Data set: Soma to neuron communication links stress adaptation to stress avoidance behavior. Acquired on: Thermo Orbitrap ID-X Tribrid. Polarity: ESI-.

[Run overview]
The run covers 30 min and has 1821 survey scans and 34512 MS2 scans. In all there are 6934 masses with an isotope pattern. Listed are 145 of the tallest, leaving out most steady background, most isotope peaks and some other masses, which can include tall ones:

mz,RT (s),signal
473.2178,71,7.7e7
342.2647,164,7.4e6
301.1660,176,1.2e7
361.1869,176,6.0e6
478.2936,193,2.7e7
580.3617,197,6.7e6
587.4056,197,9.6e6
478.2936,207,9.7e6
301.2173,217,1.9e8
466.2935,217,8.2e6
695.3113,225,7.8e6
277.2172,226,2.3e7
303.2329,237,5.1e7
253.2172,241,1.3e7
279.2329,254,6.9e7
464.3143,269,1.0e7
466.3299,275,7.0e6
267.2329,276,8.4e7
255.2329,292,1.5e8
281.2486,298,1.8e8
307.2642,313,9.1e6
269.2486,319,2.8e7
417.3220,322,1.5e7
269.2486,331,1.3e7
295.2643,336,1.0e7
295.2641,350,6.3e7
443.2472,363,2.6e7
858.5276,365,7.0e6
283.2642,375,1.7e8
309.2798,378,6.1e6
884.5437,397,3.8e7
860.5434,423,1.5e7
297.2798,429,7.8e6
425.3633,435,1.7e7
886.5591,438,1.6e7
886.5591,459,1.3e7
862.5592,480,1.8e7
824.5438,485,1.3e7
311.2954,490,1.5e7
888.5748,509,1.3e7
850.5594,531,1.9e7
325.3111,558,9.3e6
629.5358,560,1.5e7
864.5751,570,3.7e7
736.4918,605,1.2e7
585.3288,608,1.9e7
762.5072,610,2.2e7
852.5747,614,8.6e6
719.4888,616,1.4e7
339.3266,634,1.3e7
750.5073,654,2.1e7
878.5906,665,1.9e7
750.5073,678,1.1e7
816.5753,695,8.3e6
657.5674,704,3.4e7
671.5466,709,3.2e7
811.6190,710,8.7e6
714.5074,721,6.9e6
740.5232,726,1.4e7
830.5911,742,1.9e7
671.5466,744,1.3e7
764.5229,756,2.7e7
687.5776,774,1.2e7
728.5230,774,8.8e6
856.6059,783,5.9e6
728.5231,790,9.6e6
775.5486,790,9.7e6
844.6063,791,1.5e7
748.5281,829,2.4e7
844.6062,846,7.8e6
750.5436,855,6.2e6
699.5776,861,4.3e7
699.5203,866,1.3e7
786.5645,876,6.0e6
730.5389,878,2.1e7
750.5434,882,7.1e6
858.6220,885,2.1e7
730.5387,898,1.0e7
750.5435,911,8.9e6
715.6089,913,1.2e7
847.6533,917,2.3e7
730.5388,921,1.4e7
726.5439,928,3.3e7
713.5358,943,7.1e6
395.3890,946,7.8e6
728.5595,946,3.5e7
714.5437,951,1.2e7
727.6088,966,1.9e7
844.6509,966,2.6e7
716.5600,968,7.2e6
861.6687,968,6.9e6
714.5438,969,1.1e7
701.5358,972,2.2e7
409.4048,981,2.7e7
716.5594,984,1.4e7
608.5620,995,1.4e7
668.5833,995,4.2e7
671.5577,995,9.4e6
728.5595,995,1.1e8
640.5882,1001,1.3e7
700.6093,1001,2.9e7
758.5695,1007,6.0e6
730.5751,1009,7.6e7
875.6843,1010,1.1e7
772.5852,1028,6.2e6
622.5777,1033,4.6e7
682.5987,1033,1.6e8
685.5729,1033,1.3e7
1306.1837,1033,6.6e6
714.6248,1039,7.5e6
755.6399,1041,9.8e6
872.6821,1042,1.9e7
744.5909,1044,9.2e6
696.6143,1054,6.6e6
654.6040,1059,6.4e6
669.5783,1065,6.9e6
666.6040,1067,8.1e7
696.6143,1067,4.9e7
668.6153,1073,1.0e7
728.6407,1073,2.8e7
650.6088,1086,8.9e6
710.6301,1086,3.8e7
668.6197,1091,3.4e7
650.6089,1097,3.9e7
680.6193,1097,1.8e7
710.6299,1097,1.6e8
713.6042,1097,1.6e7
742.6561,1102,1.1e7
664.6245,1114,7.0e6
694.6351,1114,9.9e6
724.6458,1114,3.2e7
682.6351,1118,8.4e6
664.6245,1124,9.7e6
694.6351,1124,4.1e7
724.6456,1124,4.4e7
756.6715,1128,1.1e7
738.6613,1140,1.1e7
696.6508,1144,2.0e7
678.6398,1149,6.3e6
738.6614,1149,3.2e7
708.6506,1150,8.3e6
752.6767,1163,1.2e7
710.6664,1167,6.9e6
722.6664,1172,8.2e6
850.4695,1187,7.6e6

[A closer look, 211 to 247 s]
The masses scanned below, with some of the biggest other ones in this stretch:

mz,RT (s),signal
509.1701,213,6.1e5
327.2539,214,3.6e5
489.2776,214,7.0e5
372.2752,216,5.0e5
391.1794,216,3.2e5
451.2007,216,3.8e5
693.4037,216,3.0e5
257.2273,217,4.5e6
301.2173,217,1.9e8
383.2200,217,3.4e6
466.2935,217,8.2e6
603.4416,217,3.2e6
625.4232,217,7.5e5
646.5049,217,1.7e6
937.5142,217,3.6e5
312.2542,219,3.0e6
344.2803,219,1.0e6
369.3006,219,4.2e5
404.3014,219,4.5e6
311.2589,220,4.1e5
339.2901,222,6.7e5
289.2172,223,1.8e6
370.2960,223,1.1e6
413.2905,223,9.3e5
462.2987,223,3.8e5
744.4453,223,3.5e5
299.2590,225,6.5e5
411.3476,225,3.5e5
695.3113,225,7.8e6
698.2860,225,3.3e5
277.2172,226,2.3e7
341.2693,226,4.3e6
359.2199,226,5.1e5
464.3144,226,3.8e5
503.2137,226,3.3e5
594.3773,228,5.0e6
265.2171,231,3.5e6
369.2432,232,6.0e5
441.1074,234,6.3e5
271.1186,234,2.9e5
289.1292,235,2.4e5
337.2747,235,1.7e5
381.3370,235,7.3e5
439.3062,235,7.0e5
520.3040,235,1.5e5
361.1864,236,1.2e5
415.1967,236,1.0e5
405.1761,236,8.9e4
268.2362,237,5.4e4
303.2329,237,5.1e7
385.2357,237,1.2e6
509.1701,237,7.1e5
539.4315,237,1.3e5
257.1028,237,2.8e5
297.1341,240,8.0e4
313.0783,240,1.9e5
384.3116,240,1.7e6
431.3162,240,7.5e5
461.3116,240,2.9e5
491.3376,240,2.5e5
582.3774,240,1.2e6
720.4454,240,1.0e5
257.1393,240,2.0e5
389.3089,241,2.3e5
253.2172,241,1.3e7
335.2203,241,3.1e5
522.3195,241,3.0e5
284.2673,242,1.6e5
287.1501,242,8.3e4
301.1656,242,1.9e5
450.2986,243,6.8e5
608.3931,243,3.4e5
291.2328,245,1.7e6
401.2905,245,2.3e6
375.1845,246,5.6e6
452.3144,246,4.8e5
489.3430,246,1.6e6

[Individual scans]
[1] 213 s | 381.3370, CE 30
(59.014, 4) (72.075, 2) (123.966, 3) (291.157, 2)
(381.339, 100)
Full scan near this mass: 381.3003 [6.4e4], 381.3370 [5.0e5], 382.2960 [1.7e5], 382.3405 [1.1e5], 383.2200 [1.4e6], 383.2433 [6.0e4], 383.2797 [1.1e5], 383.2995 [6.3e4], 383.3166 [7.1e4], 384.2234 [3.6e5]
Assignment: Ion formula probably C24H45O3-.

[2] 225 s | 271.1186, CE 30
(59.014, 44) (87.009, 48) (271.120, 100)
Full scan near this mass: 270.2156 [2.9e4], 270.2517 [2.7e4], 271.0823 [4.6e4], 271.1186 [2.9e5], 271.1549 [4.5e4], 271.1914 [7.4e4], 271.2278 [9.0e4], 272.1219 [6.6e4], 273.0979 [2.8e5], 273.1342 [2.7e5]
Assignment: Ion formula C13H19O6-; adduct and structure open. Estimated probability 0.98.
Assigned peaks:
271.120 C13H19O6- precursor
87.009 C3H3O3-
59.014 C2H3O2-

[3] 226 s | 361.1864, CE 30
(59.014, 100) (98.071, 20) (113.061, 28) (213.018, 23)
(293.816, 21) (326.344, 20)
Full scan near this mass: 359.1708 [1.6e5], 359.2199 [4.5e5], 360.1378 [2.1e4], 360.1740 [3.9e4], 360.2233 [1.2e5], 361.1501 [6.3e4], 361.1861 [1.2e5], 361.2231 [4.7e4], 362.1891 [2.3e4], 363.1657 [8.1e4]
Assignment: Ion formula C17H29O8-; adduct and structure open. Estimated probability 0.94.
Assigned peaks:
113.061 C6H9O2-
59.014 C2H3O2-

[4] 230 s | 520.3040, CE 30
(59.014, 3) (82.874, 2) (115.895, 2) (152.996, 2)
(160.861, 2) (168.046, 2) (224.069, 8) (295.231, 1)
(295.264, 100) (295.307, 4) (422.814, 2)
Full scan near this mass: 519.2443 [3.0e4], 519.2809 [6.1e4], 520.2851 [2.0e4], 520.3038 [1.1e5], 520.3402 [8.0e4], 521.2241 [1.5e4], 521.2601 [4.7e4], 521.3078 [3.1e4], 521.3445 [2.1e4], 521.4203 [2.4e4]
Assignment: Ion formula probably C25H47NO8P-. Another ion of the same compound would help confirm this. Estimated probability 0.77.
Assigned peaks:
295.264 C19H35O2-
224.069 C7H15NO5P-

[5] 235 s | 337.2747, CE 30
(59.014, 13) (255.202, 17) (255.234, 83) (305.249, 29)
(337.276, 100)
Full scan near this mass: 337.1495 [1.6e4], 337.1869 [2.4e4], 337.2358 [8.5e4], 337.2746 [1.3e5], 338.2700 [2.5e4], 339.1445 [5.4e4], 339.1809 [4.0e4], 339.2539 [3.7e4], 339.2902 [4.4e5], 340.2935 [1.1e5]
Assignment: Ion C21H37O3-, likely [M-H]- of C21H38O3; structure open. Estimated probability 0.98.
Assigned peaks:
337.276 C21H37O3- precursor
305.249 C20H33O2- (CH4O lost)
255.234 C16H31O2- (C5H6O lost)
59.014 C2H3O2-

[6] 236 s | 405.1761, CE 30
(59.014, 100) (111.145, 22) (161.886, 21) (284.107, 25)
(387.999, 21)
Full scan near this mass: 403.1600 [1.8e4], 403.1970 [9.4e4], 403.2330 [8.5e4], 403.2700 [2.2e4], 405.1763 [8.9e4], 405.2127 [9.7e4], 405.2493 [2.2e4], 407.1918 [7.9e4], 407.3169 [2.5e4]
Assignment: Ion formula probably C18H29O10-. Estimated probability 0.72. The spectrum may be mixed.
Assigned peaks:
59.014 C2H3O2-

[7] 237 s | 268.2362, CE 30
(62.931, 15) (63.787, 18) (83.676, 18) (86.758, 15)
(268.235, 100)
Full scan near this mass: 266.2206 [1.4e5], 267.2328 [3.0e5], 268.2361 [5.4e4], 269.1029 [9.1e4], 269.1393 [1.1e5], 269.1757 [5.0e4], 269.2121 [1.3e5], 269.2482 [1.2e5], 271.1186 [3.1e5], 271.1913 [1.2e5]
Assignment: Ion formula probably C17H31O2-. The selected precursor is its M+1 isotope peak.

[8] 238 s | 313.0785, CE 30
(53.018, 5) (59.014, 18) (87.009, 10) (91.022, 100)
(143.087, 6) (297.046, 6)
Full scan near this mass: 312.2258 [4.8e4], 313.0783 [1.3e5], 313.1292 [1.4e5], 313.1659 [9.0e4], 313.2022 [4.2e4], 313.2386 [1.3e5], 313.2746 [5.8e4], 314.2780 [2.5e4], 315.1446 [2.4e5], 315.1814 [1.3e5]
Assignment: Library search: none. Candidate ion formulas, none certain: C11H21O6S2- 0.11. The spectrum may be mixed.

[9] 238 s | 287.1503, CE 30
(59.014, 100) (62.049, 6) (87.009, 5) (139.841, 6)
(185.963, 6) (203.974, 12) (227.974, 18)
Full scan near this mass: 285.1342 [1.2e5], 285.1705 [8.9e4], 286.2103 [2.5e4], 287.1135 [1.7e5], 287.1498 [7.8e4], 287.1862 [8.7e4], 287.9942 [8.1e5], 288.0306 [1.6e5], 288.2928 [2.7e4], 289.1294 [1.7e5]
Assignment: Ion formula probably C14H23O6-. Estimated probability 0.57. The spectrum may be mixed.
Assigned peaks:
87.009 C3H3O3-
59.014 C2H3O2-

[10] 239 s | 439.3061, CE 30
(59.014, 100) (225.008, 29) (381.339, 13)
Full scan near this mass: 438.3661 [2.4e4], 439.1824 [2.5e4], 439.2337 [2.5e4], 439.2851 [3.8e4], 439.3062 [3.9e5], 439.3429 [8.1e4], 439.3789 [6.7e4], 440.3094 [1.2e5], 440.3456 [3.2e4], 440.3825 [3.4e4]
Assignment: Ion formula probably C25H43O6-. This scan alone may not settle the call. Estimated probability 0.71.
Assigned peaks:
59.014 C2H3O2-

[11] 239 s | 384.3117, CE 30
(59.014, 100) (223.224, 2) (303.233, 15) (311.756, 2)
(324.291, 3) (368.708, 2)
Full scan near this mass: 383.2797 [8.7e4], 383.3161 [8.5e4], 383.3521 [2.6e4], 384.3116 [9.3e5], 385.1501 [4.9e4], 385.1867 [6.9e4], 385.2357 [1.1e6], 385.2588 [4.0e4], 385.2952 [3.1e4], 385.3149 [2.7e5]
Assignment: Ion formula probably C22H42NO4-. Estimated probability 0.89.
Assigned peaks:
303.233 C20H31O2-
59.014 C2H3O2-

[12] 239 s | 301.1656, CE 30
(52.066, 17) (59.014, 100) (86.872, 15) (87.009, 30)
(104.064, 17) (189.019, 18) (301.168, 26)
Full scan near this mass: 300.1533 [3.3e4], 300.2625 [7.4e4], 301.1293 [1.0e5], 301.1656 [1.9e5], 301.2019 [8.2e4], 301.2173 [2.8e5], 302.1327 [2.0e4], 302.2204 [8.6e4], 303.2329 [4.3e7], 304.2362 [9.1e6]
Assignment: Ion formula probably C15H25O6-. Estimated probability 0.83. The spectrum may be mixed.
Assigned peaks:
301.168 C15H25O6- precursor
104.064 C8H8-•
87.009 C3H3O3-
59.014 C2H3O2-

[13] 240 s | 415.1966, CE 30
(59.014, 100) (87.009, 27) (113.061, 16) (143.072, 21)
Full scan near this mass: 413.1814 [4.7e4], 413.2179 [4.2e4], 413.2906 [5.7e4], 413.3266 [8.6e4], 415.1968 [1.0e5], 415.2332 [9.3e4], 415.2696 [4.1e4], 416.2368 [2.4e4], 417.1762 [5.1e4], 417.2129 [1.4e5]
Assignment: Ion formula probably C20H31O9-. Estimated probability 0.71. The spectrum may be mixed.
Assigned peaks:
143.072 C7H11O3-
113.061 C6H9O2-
87.009 C3H3O3-
59.014 C2H3O2-

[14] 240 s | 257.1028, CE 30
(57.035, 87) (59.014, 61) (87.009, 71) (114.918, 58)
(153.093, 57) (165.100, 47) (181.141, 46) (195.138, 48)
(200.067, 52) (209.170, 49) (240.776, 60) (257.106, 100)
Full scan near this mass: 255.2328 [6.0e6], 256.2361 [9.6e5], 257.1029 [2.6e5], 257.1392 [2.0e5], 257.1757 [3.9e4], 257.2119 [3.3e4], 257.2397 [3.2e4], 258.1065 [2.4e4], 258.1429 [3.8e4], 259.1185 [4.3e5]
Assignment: Ion formula probably C12H17O6-. The spectrum may be mixed.

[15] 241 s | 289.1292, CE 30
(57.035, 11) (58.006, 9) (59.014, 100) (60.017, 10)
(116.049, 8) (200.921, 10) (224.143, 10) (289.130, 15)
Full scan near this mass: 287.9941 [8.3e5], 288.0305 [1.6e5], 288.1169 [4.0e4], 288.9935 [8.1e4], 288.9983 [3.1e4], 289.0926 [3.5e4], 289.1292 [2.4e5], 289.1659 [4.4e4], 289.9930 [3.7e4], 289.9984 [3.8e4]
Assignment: Ion formula C13H21O7-; adduct and structure open. This scan alone may not settle the call. Estimated probability 0.90.
Assigned peaks:
289.130 C13H21O7- precursor
59.014 C2H3O2-
57.035 C3H5O-

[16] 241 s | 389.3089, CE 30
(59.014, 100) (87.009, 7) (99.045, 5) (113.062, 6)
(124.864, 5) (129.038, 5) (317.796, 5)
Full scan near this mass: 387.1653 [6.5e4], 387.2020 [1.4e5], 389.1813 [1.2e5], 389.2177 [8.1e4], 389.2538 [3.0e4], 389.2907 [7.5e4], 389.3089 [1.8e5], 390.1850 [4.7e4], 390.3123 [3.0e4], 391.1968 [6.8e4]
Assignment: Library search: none. Candidate ion formulas, none certain: C22H45O3S- 0.45. The spectrum may be mixed.

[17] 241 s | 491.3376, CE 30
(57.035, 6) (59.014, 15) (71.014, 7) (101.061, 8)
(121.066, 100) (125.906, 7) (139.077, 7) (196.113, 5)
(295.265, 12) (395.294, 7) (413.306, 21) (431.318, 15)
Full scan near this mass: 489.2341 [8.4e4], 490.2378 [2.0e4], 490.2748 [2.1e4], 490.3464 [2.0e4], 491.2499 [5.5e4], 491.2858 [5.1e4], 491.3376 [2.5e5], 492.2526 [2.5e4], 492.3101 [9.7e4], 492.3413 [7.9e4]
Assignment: Ion formula probably C29H47O6-. Estimated probability 0.69.
Assigned peaks:
413.306 C27H41O3- (C2H6O3 lost)
395.294 C27H39O2-
295.265 C19H35O2-
139.077 C8H11O2-
121.066 C8H9O-
101.061 C5H9O2-
71.014 C3H3O2-
59.014 C2H3O2-
57.035 C3H5O-

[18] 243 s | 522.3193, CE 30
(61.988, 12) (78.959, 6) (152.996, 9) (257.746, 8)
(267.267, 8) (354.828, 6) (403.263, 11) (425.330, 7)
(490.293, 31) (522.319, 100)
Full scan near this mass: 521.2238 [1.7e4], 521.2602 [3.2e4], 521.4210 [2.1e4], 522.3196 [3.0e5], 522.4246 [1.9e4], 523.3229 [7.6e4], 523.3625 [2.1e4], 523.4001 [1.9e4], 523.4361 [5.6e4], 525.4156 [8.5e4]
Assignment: Ion formula probably C25H49NO8P-. Estimated probability 0.59.
Assigned peaks:
522.319 C25H49NO8P- precursor
490.293 C24H45NO7P- (CH4O lost)
403.263 C21H40O5P-
152.996 C3H6O5P-
78.959 O3P-

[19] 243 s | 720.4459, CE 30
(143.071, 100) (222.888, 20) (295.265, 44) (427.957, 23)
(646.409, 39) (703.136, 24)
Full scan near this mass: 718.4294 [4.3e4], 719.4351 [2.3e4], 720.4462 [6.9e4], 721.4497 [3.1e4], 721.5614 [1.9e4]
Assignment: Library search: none. Candidate ion formulas, none certain: C36H67NO11P- 0.53. Top candidate: [M-H]- of C36H68NO11P. Assuming C36H67NO11P-: peaks explained: 646.409 C33H61NO9P-, 295.265 C19H35O2-, 143.071 C7H11O3-.

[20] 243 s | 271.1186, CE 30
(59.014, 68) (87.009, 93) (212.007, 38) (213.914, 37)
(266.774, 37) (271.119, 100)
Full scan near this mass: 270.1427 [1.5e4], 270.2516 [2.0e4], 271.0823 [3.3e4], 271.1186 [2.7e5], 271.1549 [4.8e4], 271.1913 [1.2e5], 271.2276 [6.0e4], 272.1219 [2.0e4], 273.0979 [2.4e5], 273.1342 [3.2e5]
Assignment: Ion formula probably C13H19O6-. Estimated probability 0.59.
Assigned peaks:
271.119 C13H19O6- precursor
87.009 C3H3O3-
59.014 C2H3O2-

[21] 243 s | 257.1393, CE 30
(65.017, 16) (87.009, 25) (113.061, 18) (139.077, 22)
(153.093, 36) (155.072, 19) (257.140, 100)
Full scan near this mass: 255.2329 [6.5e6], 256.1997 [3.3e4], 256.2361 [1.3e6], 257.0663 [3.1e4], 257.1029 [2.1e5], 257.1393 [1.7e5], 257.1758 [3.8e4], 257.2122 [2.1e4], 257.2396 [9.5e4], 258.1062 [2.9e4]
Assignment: Ion formula probably C13H21O5-. Estimated probability 0.79. The spectrum may be mixed.
Assigned peaks:
257.140 C13H21O5- precursor
155.072 C8H11O3-
153.093 C9H13O2-
139.077 C8H11O2-
113.061 C6H9O2-
87.009 C3H3O3-

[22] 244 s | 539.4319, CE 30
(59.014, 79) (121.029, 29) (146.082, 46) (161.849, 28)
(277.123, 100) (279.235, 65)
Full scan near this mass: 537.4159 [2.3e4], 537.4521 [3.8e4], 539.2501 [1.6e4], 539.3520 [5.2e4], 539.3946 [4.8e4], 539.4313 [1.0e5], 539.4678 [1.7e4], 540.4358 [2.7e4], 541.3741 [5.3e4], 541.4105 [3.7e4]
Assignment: Ion formula probably C32H59O6-. This scan alone may not settle the call. The spectrum may be mixed.

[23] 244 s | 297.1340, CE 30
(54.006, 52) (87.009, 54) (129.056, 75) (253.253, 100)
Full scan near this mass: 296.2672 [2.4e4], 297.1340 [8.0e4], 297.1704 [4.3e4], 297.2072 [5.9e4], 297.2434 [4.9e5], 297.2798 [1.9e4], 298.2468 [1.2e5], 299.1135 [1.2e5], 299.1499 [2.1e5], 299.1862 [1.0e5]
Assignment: Ion formula probably C15H21O6-. The spectrum may be mixed.

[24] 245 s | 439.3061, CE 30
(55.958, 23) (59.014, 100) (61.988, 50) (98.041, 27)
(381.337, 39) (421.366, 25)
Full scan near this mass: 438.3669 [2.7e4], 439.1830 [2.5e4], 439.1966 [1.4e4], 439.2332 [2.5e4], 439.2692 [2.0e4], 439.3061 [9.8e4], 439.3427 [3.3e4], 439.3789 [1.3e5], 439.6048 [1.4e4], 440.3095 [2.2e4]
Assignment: Ion formula probably C25H43O6-. This scan alone may not settle the call. The spectrum may be mixed.

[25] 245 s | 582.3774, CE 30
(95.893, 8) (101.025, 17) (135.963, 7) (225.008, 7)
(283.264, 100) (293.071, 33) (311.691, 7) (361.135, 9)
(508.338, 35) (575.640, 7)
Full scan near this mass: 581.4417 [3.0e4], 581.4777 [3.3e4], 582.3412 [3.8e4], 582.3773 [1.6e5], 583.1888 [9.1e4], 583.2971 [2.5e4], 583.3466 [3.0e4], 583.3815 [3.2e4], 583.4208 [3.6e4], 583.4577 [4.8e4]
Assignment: Tentatively the lipid LPC 18:0 (C26H54NO7P, [M+CH3COO]-). This scan alone may not settle the call. Estimated probability 0.62.
Assigned peaks:
283.264 C18H35O2-
101.025 C4H5O3-

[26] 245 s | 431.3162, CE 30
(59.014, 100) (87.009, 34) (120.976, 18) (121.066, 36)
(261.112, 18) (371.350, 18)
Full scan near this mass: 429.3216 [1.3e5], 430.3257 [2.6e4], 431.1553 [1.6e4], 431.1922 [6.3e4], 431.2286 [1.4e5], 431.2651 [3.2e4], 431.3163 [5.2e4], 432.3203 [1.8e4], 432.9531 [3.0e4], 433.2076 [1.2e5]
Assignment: Ion formula probably C27H43O4-. Estimated probability 0.65. The spectrum may be mixed.
Assigned peaks:
121.066 C8H9O-
87.009 C3H3O3-
59.014 C2H3O2-

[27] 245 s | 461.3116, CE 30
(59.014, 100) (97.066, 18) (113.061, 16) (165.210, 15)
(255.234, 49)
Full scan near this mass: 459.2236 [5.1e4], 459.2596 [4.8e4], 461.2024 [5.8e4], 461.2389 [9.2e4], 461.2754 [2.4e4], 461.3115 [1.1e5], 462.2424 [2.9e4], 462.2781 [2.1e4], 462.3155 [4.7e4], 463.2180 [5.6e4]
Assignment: Ion formula probably C24H45O8-. Another ion of the same compound would help confirm this. Estimated probability 0.89. The spectrum may be mixed.
Assigned peaks:
113.061 C6H9O2-
97.066 C6H9O-
59.014 C2H3O2-

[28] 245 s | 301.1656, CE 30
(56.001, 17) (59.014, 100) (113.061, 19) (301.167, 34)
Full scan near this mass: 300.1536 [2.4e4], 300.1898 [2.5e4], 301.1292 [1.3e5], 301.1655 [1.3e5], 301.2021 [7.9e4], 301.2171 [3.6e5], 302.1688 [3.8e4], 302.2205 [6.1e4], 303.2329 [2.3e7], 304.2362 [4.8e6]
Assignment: Ion formula probably C15H25O6-. Estimated probability 0.85. The spectrum may be mixed.
Assigned peaks:
301.167 C15H25O6- precursor
113.061 C6H9O2-
59.014 C2H3O2-

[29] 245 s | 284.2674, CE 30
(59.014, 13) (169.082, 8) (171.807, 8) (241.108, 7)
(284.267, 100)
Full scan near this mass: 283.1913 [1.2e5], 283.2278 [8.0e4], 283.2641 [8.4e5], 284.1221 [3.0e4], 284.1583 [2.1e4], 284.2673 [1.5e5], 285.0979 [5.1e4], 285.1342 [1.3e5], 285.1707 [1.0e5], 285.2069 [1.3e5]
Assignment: Ion formula probably C18H35O2-. The selected precursor is its M+1 isotope peak.

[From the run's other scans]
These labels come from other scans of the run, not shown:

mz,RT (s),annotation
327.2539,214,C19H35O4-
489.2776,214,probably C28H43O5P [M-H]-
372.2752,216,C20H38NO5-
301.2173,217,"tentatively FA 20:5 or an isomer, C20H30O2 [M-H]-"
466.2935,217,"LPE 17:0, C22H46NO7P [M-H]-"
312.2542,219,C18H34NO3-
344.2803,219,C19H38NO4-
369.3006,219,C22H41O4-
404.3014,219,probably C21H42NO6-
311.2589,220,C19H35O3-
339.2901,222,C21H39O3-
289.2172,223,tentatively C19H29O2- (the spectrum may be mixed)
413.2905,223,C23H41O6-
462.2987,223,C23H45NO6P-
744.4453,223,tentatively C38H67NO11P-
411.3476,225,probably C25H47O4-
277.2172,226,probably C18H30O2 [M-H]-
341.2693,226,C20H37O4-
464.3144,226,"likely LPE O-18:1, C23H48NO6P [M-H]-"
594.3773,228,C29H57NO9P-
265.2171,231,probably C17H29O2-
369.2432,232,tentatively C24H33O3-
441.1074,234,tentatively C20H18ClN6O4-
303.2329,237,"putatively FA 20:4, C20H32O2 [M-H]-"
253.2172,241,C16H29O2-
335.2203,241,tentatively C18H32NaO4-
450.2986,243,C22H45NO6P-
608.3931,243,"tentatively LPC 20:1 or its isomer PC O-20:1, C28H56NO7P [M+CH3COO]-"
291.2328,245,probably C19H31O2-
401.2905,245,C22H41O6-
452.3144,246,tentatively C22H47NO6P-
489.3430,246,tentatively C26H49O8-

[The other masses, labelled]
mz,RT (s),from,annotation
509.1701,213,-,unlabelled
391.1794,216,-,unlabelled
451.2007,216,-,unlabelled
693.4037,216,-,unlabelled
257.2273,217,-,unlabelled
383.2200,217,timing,probably [M-H+CH3COONa]- of the molecule that gives 301.2173 (tentatively FA 20:5 or an isomer)
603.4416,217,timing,probably [2M-H]- of the molecule that gives 301.2173 (tentatively FA 20:5 or an isomer)
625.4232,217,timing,probably [2M+Na-2H]- of the molecule that gives 301.2173 (tentatively FA 20:5 or an isomer)
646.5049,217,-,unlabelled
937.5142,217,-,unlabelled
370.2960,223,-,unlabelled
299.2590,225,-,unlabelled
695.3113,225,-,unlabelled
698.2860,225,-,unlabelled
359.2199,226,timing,probably [M-H+CH3COONa]- of the molecule that gives 277.2172 (C18H30O2)
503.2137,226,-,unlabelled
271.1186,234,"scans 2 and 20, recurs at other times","C13H19O6- (perhaps background, or a peak's tail)"
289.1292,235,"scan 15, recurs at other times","probably C13H21O7- (perhaps background, or a peak's tail)"
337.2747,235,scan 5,probably C21H38O3 [M-H]-
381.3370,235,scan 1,tentatively C24H45O3-
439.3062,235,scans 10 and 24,tentatively C25H43O6-
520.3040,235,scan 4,tentatively C25H47NO8P-
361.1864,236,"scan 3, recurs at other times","C17H29O8- (perhaps background, or a peak's tail)"
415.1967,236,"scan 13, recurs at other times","tentatively C20H31O9- (the spectrum may be mixed) (perhaps background, or a peak's tail)"
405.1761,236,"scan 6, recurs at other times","tentatively C18H29O10- (the spectrum may be mixed) (perhaps background, or a peak's tail)"
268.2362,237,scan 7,perhaps an isotope peak of C17H31O2-
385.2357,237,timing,probably [M-H+CH3COONa]- of the molecule that gives 303.2329 (putatively FA 20:4)
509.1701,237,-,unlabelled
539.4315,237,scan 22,tentatively C32H59O6- (the spectrum may be mixed)
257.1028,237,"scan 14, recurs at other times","tentatively C12H17O6- (the spectrum may be mixed) (perhaps background, or a peak's tail)"
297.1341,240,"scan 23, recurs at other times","tentatively C15H21O6- (the spectrum may be mixed) (perhaps background, or a peak's tail)"
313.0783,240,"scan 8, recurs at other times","unlabelled (perhaps background, or a peak's tail)"
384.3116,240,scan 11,tentatively C22H42NO4-
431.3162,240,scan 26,tentatively C27H43O4- (the spectrum may be mixed)
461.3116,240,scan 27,tentatively C24H45O8- (the spectrum may be mixed)
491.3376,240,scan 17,tentatively C29H47O6-
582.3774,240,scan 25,"tentatively LPC 18:0, C26H54NO7P [M+CH3COO]-"
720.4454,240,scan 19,unlabelled
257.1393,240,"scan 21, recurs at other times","tentatively C13H21O5- (the spectrum may be mixed) (perhaps background, or a peak's tail)"
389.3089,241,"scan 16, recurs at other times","unlabelled (perhaps background, or a peak's tail)"
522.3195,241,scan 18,tentatively C25H49NO8P-
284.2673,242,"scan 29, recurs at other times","perhaps an isotope peak of C18H35O2- (perhaps background, or a peak's tail)"
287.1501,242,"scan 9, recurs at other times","tentatively C14H23O6- (the spectrum may be mixed) (perhaps background, or a peak's tail)"
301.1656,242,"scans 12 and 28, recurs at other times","tentatively C15H25O6- (the spectrum may be mixed) (perhaps background, or a peak's tail)"
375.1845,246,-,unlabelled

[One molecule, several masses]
- At 217 s, 4 masses probably come from one molecule, tentatively FA 20:5 or an isomer (C20H30O2): 301.2173 [M-H]-, 383.2200 [M-H+CH3COONa]-, 603.4416 [2M-H]- and 625.4232 [2M+Na-2H]-.
- At 226 s, 2 masses probably come from one molecule, C18H30O2: 277.2172 [M-H]- and 359.2199 [M-H+CH3COONa]-.
- At 237 s, 2 masses probably come from one molecule, putatively FA 20:4 (C20H32O2): 303.2329 [M-H]- and 385.2357 [M-H+CH3COONa]-.